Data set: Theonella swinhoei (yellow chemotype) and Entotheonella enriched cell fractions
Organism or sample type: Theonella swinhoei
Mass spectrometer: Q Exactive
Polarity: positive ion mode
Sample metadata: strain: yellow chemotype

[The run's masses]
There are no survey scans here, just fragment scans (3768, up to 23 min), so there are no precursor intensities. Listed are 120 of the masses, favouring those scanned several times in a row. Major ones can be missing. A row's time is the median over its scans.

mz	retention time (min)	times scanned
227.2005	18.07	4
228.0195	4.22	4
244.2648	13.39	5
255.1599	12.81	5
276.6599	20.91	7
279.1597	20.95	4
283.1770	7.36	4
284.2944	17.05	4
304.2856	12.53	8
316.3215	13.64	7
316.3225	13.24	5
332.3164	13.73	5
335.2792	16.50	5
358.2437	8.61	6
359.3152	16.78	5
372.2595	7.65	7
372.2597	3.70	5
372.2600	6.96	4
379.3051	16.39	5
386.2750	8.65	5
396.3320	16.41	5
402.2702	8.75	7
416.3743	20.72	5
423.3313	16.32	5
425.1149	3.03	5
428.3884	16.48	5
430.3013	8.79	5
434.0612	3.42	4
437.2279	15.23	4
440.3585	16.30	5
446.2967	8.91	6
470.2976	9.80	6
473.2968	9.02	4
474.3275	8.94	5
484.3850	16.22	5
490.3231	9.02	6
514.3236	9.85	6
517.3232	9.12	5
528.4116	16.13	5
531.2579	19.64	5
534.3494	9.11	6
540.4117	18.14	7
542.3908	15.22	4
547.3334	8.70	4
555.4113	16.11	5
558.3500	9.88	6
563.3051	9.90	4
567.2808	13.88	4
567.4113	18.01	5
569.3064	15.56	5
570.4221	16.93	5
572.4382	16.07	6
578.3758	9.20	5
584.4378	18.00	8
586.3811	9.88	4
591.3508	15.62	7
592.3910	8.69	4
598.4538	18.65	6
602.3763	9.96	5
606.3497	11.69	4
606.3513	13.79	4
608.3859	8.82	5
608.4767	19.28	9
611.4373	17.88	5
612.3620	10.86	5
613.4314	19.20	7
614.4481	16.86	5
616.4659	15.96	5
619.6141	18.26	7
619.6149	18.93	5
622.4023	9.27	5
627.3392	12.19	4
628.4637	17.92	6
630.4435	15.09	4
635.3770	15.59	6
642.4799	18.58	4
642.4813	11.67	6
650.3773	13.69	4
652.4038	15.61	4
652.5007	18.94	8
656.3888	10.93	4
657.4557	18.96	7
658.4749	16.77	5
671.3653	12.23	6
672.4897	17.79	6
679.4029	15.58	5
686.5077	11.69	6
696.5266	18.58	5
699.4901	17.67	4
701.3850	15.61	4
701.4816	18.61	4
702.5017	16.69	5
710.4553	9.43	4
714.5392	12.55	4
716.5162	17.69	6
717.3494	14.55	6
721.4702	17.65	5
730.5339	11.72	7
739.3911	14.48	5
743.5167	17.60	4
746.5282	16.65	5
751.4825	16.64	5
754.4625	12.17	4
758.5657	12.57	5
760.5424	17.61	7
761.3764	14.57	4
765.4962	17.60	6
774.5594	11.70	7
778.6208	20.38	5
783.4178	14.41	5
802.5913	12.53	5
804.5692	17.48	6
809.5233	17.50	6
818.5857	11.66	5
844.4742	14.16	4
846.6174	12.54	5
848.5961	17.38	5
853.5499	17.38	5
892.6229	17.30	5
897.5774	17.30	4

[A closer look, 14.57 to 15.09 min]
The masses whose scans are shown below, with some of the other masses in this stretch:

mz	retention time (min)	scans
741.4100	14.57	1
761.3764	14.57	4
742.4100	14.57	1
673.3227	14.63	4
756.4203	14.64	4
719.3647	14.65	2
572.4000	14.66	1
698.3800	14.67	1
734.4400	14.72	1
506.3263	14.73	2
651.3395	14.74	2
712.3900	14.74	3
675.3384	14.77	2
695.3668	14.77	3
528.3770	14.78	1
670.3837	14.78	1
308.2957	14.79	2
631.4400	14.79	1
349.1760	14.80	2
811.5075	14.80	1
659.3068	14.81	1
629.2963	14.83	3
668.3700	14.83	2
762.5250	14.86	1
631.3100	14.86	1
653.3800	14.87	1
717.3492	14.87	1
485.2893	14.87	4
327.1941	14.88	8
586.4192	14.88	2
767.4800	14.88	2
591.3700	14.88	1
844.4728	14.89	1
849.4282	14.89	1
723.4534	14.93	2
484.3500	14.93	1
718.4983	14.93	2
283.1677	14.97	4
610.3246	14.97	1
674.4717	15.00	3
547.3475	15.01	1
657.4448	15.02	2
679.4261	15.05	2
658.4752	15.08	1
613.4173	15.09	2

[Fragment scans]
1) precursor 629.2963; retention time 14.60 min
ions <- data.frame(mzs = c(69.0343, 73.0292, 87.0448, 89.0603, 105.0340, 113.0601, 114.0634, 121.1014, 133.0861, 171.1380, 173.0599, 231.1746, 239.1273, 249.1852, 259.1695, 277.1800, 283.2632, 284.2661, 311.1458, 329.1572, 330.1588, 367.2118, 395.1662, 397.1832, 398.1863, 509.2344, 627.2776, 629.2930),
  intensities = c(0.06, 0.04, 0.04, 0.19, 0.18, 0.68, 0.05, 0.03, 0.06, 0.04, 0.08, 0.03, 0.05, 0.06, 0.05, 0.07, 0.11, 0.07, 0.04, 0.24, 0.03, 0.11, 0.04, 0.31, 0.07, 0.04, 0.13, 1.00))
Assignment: Low-mass fragments fit 121.1014 C9H13+, 113.0601 C6H9O2+, 89.0603 C4H9O2+, 87.0448 C4H7O2+, 73.0292 C3H5O2+, 69.0343 C4H5O+. Formula: undetermined. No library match.

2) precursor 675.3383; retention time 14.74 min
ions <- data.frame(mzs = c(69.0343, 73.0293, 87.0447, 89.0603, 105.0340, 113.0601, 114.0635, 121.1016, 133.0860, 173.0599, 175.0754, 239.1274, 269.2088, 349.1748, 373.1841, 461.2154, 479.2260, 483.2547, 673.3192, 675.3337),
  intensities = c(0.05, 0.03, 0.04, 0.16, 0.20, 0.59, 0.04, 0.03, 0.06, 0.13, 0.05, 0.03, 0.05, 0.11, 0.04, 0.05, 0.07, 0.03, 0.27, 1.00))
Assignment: Low-mass fragments fit 121.1016 C9H13+, 113.0601 C6H9O2+, 89.0603 C4H9O2+, 87.0447 C4H7O2+, 73.0293 C3H5O2+, 69.0343 C4H5O+. Formula: undetermined. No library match.

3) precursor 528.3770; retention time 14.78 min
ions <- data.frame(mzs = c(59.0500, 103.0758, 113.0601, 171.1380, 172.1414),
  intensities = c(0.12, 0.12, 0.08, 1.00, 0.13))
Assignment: C25H54NO10+; most likely C25H50O10 as [M+NH4]+. No structure assigned. (p = 0.84).
Peak assignments:
171.1380 = C10H19O2+
113.0601 = C6H9O2+
103.0758 = C5H11O2+
59.0500 = C3H7O+
Chance of each structure for C25H50O10 [M+NH4]+:
CCCCCCCC(=O)OCCOCCOCCOCCOCCOCCOCCOCCOC, p=0.53
not listed, p=0.47

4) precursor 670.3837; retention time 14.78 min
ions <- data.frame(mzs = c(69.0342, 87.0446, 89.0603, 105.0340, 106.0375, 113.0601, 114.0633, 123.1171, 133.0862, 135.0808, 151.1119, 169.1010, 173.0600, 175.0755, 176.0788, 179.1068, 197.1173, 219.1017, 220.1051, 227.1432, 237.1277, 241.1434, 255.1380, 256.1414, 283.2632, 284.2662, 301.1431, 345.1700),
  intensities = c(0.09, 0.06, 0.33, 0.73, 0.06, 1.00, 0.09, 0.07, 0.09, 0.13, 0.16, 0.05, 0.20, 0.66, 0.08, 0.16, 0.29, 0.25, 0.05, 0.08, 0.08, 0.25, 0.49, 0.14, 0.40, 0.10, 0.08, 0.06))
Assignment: Low-mass fragments fit 123.1171 C9H15+, 113.0601 C6H9O2+, 89.0603 C4H9O2+, 87.0446 C4H7O2+, 69.0342 C4H5O+. Formula: undetermined. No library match.

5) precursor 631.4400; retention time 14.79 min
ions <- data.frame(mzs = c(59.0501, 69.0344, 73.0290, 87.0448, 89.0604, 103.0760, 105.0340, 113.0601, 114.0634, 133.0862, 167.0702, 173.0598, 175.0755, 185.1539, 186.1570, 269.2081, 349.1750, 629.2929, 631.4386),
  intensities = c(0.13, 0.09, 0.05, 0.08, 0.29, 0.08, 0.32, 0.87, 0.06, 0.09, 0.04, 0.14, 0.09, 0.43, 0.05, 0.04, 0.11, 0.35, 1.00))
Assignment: [M+Na]+ of C32H64O10; a weak lead is CCCCCCCCCCCCCCCC(=O)OCCOCCOCCOCCOCCOCCOCCOCCO or something close to it. Another ion of the same compound would help confirm this. (p = 0.56).
Peak assignments:
631.4386 = precursor
185.1539 = C11H21O2+
175.0755 = C11H11O2+
173.0598 = C11H9O2+
167.0702 = C9H11O3+
113.0601 = C6H9O2+
105.0340 = C7H5O+
103.0760 = C5H11O2+
89.0604 = C4H9O2+
87.0448 = C4H7O2+
73.0290 = C3H5O2+
69.0344 = C4H5O+
59.0501 = C3H7O+

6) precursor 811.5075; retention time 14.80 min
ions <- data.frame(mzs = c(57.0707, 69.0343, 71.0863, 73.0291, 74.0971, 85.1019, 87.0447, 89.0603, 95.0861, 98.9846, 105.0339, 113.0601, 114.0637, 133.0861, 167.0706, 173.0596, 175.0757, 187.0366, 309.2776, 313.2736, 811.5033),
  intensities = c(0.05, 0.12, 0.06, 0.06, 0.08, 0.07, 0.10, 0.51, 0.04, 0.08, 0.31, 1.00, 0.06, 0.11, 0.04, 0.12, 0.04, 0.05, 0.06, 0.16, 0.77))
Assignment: Low-mass fragments fit 113.0601 C6H9O2+, 89.0603 C4H9O2+, 87.0447 C4H7O2+, 85.1019 C6H13+, 74.0971 C4H12N+, 73.0291 C3H5O2+, 71.0863 C5H11+, 69.0343 C4H5O+, 57.0707 C4H9+. Formula: undetermined. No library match.

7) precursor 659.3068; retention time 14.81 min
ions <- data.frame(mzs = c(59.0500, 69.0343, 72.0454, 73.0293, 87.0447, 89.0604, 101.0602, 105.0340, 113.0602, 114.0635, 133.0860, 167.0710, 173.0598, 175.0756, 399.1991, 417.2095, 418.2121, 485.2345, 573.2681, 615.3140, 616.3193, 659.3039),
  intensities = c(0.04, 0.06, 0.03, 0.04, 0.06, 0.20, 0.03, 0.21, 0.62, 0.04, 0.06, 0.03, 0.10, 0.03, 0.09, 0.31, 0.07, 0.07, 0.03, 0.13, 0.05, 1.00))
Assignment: Low-mass fragments fit 113.0602 C6H9O2+, 89.0604 C4H9O2+, 87.0447 C4H7O2+, 73.0293 C3H5O2+, 69.0343 C4H5O+, 59.0500 C3H7O+. Formula: undetermined. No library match.

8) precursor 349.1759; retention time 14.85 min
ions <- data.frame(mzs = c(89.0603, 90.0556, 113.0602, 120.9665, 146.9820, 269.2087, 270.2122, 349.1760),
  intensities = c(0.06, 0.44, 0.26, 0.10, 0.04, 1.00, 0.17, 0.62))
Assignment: [M+Na]+ of C14H31O6P; a weak lead is 2-(2-decoxyethoxy)ethyl dihydrogen phosphate, CCCCCCCCCCOCCOCCOP(=O)(O)O or something close to it. Another ion of the same compound would help confirm this. (p = 0.66).
Peak assignments:
349.1760 = precursor
269.2087 = C14H30NaO3+ (HPO3 lost)
146.9820 = C2H5NaO4P+
113.0602 = C6H9O2+
89.0603 = C4H9O2+

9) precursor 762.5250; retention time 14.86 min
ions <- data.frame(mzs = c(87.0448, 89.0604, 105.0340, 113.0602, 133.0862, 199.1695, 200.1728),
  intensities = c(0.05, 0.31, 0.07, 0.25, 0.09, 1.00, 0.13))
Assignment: [M+NH4]+ of C36H72O15; best candidate, uncertain: CCCCCCCCCC(=O)OCCOCCOCCOCCOCCOCCOCCOCCOCCOCCOCCOCCOCCO. (p = 0.69). Class: Fatty Acyls.
Peak assignments:
199.1695 = C12H23O2+
113.0602 = C6H9O2+
105.0340 = C7H5O+
89.0604 = C4H9O2+
87.0448 = C4H7O2+
Chance of each structure for C36H72O15 [M+NH4]+:
CCCCCCCCCC(=O)OCCOCCOCCOCCOCCOCCOCCOCCOCCOCCOCCOCCOCCO, p=0.69
not listed, p=0.31

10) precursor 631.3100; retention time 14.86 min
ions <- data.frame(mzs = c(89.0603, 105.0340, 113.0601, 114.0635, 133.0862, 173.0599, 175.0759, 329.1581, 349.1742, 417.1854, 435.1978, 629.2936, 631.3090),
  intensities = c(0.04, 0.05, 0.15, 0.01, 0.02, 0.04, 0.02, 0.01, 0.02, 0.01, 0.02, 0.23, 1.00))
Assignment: Low-mass fragments fit 113.0601 C6H9O2+, 89.0603 C4H9O2+. Formula: undetermined. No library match.

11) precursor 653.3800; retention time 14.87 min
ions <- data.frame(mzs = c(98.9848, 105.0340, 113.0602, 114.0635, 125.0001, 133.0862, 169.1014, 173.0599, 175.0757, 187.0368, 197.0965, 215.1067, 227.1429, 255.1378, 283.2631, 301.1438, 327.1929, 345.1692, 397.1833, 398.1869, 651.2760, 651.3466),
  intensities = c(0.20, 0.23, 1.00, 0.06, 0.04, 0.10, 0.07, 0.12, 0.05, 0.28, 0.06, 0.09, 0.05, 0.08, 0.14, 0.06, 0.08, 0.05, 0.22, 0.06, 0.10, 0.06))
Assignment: Tentative composition C28H63O12P2+. Another ion of the same compound would help confirm this. (p = 0.54).
Peak assignments:
327.1929 = C14H32O6P+
301.1438 = C18H21O4+
283.2631 = C18H35O2+
227.1429 = C16H19O+
215.1067 = C14H15O2+
197.0965 = C14H13O+
187.0368 = C4H12O6P+
175.0757 = C11H11O2+
173.0599 = C11H9O2+
169.1014 = C13H13+
125.0001 = C2H6O4P+
113.0602 = C6H9O2+
105.0340 = C7H5O+
98.9848 = H4O4P+

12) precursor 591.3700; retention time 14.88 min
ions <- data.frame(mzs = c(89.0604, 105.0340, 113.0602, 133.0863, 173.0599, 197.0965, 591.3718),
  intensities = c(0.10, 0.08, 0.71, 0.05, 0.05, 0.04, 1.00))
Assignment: [M+Na]+ of C28H56O11; best candidate, uncertain: CCCCCCCCC(=O)OCCOCCOCCOCCOCCOCCOCCOCCOCCOC. Another ion of the same compound would help confirm this. (p = 0.62).
Peak assignments:
591.3718 = precursor
197.0965 = C14H13O+
173.0599 = C11H9O2+
113.0602 = C6H9O2+
105.0340 = C7H5O+
89.0604 = C4H9O2+

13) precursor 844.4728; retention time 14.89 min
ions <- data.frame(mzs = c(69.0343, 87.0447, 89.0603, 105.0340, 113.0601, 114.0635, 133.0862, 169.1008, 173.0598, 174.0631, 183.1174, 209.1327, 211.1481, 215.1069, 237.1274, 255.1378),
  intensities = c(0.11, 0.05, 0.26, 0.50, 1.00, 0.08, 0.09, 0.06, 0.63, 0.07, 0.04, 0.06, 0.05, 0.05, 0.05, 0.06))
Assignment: Low-mass fragments fit 113.0601 C6H9O2+, 89.0603 C4H9O2+, 69.0343 C4H5O+. Formula: undetermined. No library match.

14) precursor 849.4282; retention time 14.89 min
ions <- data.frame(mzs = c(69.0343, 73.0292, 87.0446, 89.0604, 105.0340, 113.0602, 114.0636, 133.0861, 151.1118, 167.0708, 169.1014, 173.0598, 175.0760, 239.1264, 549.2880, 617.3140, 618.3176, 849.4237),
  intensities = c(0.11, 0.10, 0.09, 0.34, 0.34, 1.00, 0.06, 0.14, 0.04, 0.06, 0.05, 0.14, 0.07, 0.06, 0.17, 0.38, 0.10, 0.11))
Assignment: Low-mass fragments fit 113.0602 C6H9O2+, 89.0604 C4H9O2+, 87.0446 C4H7O2+, 73.0292 C3H5O2+, 69.0343 C4H5O+. Formula: undetermined. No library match.

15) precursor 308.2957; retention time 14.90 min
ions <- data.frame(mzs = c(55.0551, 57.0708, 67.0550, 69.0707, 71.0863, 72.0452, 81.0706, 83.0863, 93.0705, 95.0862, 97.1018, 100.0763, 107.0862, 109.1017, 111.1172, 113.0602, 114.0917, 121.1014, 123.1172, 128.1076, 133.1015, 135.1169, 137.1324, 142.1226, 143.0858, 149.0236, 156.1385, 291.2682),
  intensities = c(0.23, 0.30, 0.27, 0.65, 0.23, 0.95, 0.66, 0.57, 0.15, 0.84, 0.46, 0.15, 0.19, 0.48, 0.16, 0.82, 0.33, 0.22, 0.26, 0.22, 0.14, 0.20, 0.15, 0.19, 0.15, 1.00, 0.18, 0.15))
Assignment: Tentative composition C20H38NO+. The call may need more than this one scan. (p = 0.66).
Peak assignments:
291.2682 = C20H35O+ (NH3 lost)
156.1385 = C9H18NO+
142.1226 = C8H16NO+
137.1324 = C10H17+
135.1169 = C10H15+
128.1076 = C7H14NO+
123.1172 = C9H15+
121.1014 = C9H13+
114.0917 = C6H12NO+
111.1172 = C8H15+
109.1017 = C8H13+
107.0862 = C8H11+
100.0763 = C5H10NO+
97.1018 = C7H13+
95.0862 = C7H11+
93.0705 = C7H9+
83.0863 = C6H11+
81.0706 = C6H9+
72.0452 = C3H6NO+
71.0863 = C5H11+
69.0707 = C5H9+
67.0550 = C5H7+
57.0708 = C4H9+
55.0551 = C4H7+

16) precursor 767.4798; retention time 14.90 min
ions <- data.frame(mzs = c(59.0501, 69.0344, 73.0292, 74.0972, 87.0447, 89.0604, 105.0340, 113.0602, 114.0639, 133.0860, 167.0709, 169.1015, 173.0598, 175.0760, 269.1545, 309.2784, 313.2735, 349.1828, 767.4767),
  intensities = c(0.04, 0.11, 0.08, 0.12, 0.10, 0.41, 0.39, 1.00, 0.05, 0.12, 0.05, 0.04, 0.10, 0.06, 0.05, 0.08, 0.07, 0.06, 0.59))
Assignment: Elutes with scan 9, and together they fit one molecule, C36H72O15, as [M+NH4]+ there and [M+Na]+ here. [M+Na]+ of C36H72O15; best candidate, uncertain: CCCCCCCCCC(=O)OCCOCCOCCOCCOCCOCCOCCOCCOCCOCCOCCOCCOCCO. Another ion of the same compound would help confirm this. (p = 0.56).
Peak assignments:
767.4767 = precursor
313.2735 = C19H37O3+
269.1545 = C18H21O2+
175.0760 = C11H11O2+
173.0598 = C11H9O2+
169.1015 = C13H13+
167.0709 = C9H11O3+
113.0602 = C6H9O2+
105.0340 = C7H5O+
89.0604 = C4H9O2+
87.0447 = C4H7O2+
73.0292 = C3H5O2+
69.0344 = C4H5O+
59.0501 = C3H7O+

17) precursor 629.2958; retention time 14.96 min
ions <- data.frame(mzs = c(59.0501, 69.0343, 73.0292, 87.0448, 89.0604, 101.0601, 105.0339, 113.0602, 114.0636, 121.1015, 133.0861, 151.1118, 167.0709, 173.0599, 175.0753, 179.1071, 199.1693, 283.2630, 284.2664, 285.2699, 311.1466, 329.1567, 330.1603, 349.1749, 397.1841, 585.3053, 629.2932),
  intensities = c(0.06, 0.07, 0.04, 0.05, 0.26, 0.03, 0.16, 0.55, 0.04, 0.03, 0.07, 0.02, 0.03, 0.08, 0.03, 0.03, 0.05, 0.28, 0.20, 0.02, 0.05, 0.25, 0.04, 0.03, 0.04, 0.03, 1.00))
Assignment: Low-mass fragments fit 113.0602 C6H9O2+, 101.0601 C5H9O2+, 89.0604 C4H9O2+, 87.0448 C4H7O2+, 73.0292 C3H5O2+, 69.0343 C4H5O+, 59.0501 C3H7O+. Formula: undetermined. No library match.

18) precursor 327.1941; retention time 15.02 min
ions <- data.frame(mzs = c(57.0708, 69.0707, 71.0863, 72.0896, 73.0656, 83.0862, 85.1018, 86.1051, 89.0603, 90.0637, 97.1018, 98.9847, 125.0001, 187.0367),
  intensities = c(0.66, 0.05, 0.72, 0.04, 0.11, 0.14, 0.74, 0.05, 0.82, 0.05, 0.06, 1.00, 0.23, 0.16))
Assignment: [M+H]+ of C14H31O6P; probably 2-(2-decoxyethoxy)ethyl dihydrogen phosphate, CCCCCCCCCCOCCOCCOP(=O)(O)O or a near isomer. (p = 0.72).
Peak assignments:
187.0367 = C4H12O6P+
125.0001 = C2H6O4P+
98.9847 = H4O4P+
97.1018 = C7H13+
89.0603 = C4H9O2+
85.1018 = C6H13+
83.0862 = C6H11+
73.0656 = C4H9O+
71.0863 = C5H11+
69.0707 = C5H9+
57.0708 = C4H9+

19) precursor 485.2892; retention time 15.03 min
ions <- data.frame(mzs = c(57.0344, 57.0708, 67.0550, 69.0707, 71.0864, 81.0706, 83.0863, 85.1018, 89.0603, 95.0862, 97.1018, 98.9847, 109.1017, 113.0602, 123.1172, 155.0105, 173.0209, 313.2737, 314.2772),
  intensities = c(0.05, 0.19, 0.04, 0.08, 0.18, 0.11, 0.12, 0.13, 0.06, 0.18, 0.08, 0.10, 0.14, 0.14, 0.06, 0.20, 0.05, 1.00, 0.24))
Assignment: [M+H]+ of LPG 16:0, C22H45O9P. (p = 0.91).
Peak assignments:
313.2737 = C19H37O3+
173.0209 = C3H10O6P+
155.0105 = C3H8O5P+
123.1172 = C9H15+
113.0602 = C6H9O2+
109.1017 = C8H13+
98.9847 = H4O4P+
97.1018 = C7H13+
95.0862 = C7H11+
89.0603 = C4H9O2+
85.1018 = C6H13+
83.0863 = C6H11+
81.0706 = C6H9+
71.0864 = C5H11+
69.0707 = C5H9+
67.0550 = C5H7+
57.0708 = C4H9+
57.0344 = C3H5O+

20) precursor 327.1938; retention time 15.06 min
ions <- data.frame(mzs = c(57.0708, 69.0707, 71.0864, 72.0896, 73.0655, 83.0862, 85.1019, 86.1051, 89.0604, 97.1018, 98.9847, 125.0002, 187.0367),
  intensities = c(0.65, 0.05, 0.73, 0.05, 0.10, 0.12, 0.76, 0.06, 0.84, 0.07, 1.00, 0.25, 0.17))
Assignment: [M+H]+ of C14H31O6P; probably 2-(2-decoxyethoxy)ethyl dihydrogen phosphate, CCCCCCCCCCOCCOCCOP(=O)(O)O or a near isomer. (p = 0.72). Class: Organic phosphoric acids and derivatives.
Peak assignments:
187.0367 = C4H12O6P+
125.0002 = C2H6O4P+
98.9847 = H4O4P+
97.1018 = C7H13+
89.0604 = C4H9O2+
85.1019 = C6H13+
83.0862 = C6H11+
73.0655 = C4H9O+
71.0864 = C5H11+
69.0707 = C5H9+
57.0708 = C4H9+

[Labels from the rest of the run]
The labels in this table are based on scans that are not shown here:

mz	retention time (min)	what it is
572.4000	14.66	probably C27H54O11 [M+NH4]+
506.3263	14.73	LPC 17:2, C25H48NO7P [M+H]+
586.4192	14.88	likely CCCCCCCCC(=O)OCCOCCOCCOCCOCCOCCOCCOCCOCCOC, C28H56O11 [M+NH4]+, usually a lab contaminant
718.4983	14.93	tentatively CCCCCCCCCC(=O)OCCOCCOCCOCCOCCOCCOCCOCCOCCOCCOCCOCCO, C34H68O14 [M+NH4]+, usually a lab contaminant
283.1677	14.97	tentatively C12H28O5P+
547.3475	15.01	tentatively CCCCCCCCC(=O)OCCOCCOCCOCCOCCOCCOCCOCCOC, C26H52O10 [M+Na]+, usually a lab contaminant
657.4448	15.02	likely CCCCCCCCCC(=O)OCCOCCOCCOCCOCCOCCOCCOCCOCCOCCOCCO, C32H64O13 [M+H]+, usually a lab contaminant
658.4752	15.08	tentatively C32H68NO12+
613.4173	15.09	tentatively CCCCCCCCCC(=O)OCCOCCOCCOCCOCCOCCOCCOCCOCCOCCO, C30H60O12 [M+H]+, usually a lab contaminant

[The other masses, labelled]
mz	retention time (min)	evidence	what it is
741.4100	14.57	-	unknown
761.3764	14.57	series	likely a PEG-type polymer or detergent, one of a series 44.026 Da apart in neutral mass
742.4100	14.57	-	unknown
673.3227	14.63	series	likely a PEG-type polymer or detergent, one of a series 44.026 Da apart in neutral mass
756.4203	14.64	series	likely a PEG-type polymer or detergent, one of a series 44.026 Da apart in neutral mass
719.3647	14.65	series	likely a PEG-type polymer or detergent, one of a series 44.026 Da apart in neutral mass
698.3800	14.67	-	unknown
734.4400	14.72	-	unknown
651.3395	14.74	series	likely a PEG-type polymer or detergent, one of a series 44.026 Da apart in neutral mass
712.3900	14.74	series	likely a PEG-type polymer or detergent, one of a series 44.026 Da apart in neutral mass
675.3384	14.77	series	likely a PEG-type polymer or detergent, one of a series 44.026 Da apart in neutral mass
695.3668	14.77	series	likely a PEG-type polymer or detergent, one of a series 44.026 Da apart in neutral mass
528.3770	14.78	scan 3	probably C25H50O10 [M+NH4]+
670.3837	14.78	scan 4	unknown
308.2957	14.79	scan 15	tentatively C20H38NO+
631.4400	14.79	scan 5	tentatively CCCCCCCCCCCCCCCC(=O)OCCOCCOCCOCCOCCOCCOCCOCCO or an isomer, C32H64O10 [M+Na]+, usually a lab contaminant
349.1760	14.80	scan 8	tentatively 2-(2-decoxyethoxy)ethyl dihydrogen phosphate or an isomer, C14H31O6P [M+Na]+, though it lies in a PEG-type series
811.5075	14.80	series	likely a PEG-type polymer or detergent, one of a series 44.026 Da apart in neutral mass
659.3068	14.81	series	likely a PEG-type polymer or detergent, one of a series 44.026 Da apart in neutral mass
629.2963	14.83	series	likely a PEG-type polymer or detergent, one of a series 44.026 Da apart in neutral mass
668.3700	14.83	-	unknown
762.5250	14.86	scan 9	tentatively CCCCCCCCCC(=O)OCCOCCOCCOCCOCCOCCOCCOCCOCCOCCOCCOCCOCCO, C36H72O15 [M+NH4]+, usually a lab contaminant
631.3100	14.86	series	likely a PEG-type polymer or detergent, one of a series 44.026 Da apart in neutral mass
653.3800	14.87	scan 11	tentatively C28H63O12P2+
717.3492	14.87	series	likely a PEG-type polymer or detergent, one of a series 44.026 Da apart in neutral mass
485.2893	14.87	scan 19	LPG 16:0, C22H45O9P [M+H]+
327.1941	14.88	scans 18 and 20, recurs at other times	likely 2-(2-decoxyethoxy)ethyl dihydrogen phosphate or an isomer, C14H31O6P [M+H]+ (perhaps background, or a peak's tail)
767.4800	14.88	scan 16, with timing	probably [M+Na]+ of the molecule that gives 762.5250 (C36H72O15), usually a lab contaminant
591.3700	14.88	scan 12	tentatively CCCCCCCCC(=O)OCCOCCOCCOCCOCCOCCOCCOCCOCCOC, C28H56O11 [M+Na]+, usually a lab contaminant
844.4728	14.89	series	likely a PEG-type polymer or detergent, one of a series 44.026 Da apart in neutral mass
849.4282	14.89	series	likely a PEG-type polymer or detergent, one of a series 44.026 Da apart in neutral mass
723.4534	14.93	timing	probably [M+Na]+ of the molecule that gives 718.4983 (C34H68O14), usually a lab contaminant
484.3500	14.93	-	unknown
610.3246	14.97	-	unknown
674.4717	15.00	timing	probably [M+NH4]+ of the molecule that gives 657.4448 (C32H64O13), usually a lab contaminant
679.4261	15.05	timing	probably [M+Na]+ of the molecule that gives 657.4448 (C32H64O13), usually a lab contaminant

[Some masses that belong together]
- At 14.86 min, 2 masses probably come from one molecule, tentatively CCCCCCCCCC(=O)OCCOCCOCCOCCOCCOCCOCCOCCOCCOCCOCCOCCOCCO (C36H72O15), usually a lab contaminant: 762.5250 [M+NH4]+ and 767.4800 [M+Na]+.
- At 14.93 min, 2 masses probably come from one molecule, tentatively CCCCCCCCCC(=O)OCCOCCOCCOCCOCCOCCOCCOCCOCCOCCOCCOCCO (C34H68O14), usually a lab contaminant: 718.4983 [M+NH4]+ and 723.4534 [M+Na]+.
- At 15.02 min, 3 masses probably come from one molecule, likely CCCCCCCCCC(=O)OCCOCCOCCOCCOCCOCCOCCOCCOCCOCCOCCO (C32H64O13), usually a lab contaminant: 657.4448 [M+H]+, 679.4261 [M+Na]+ and 674.4717 [M+NH4]+.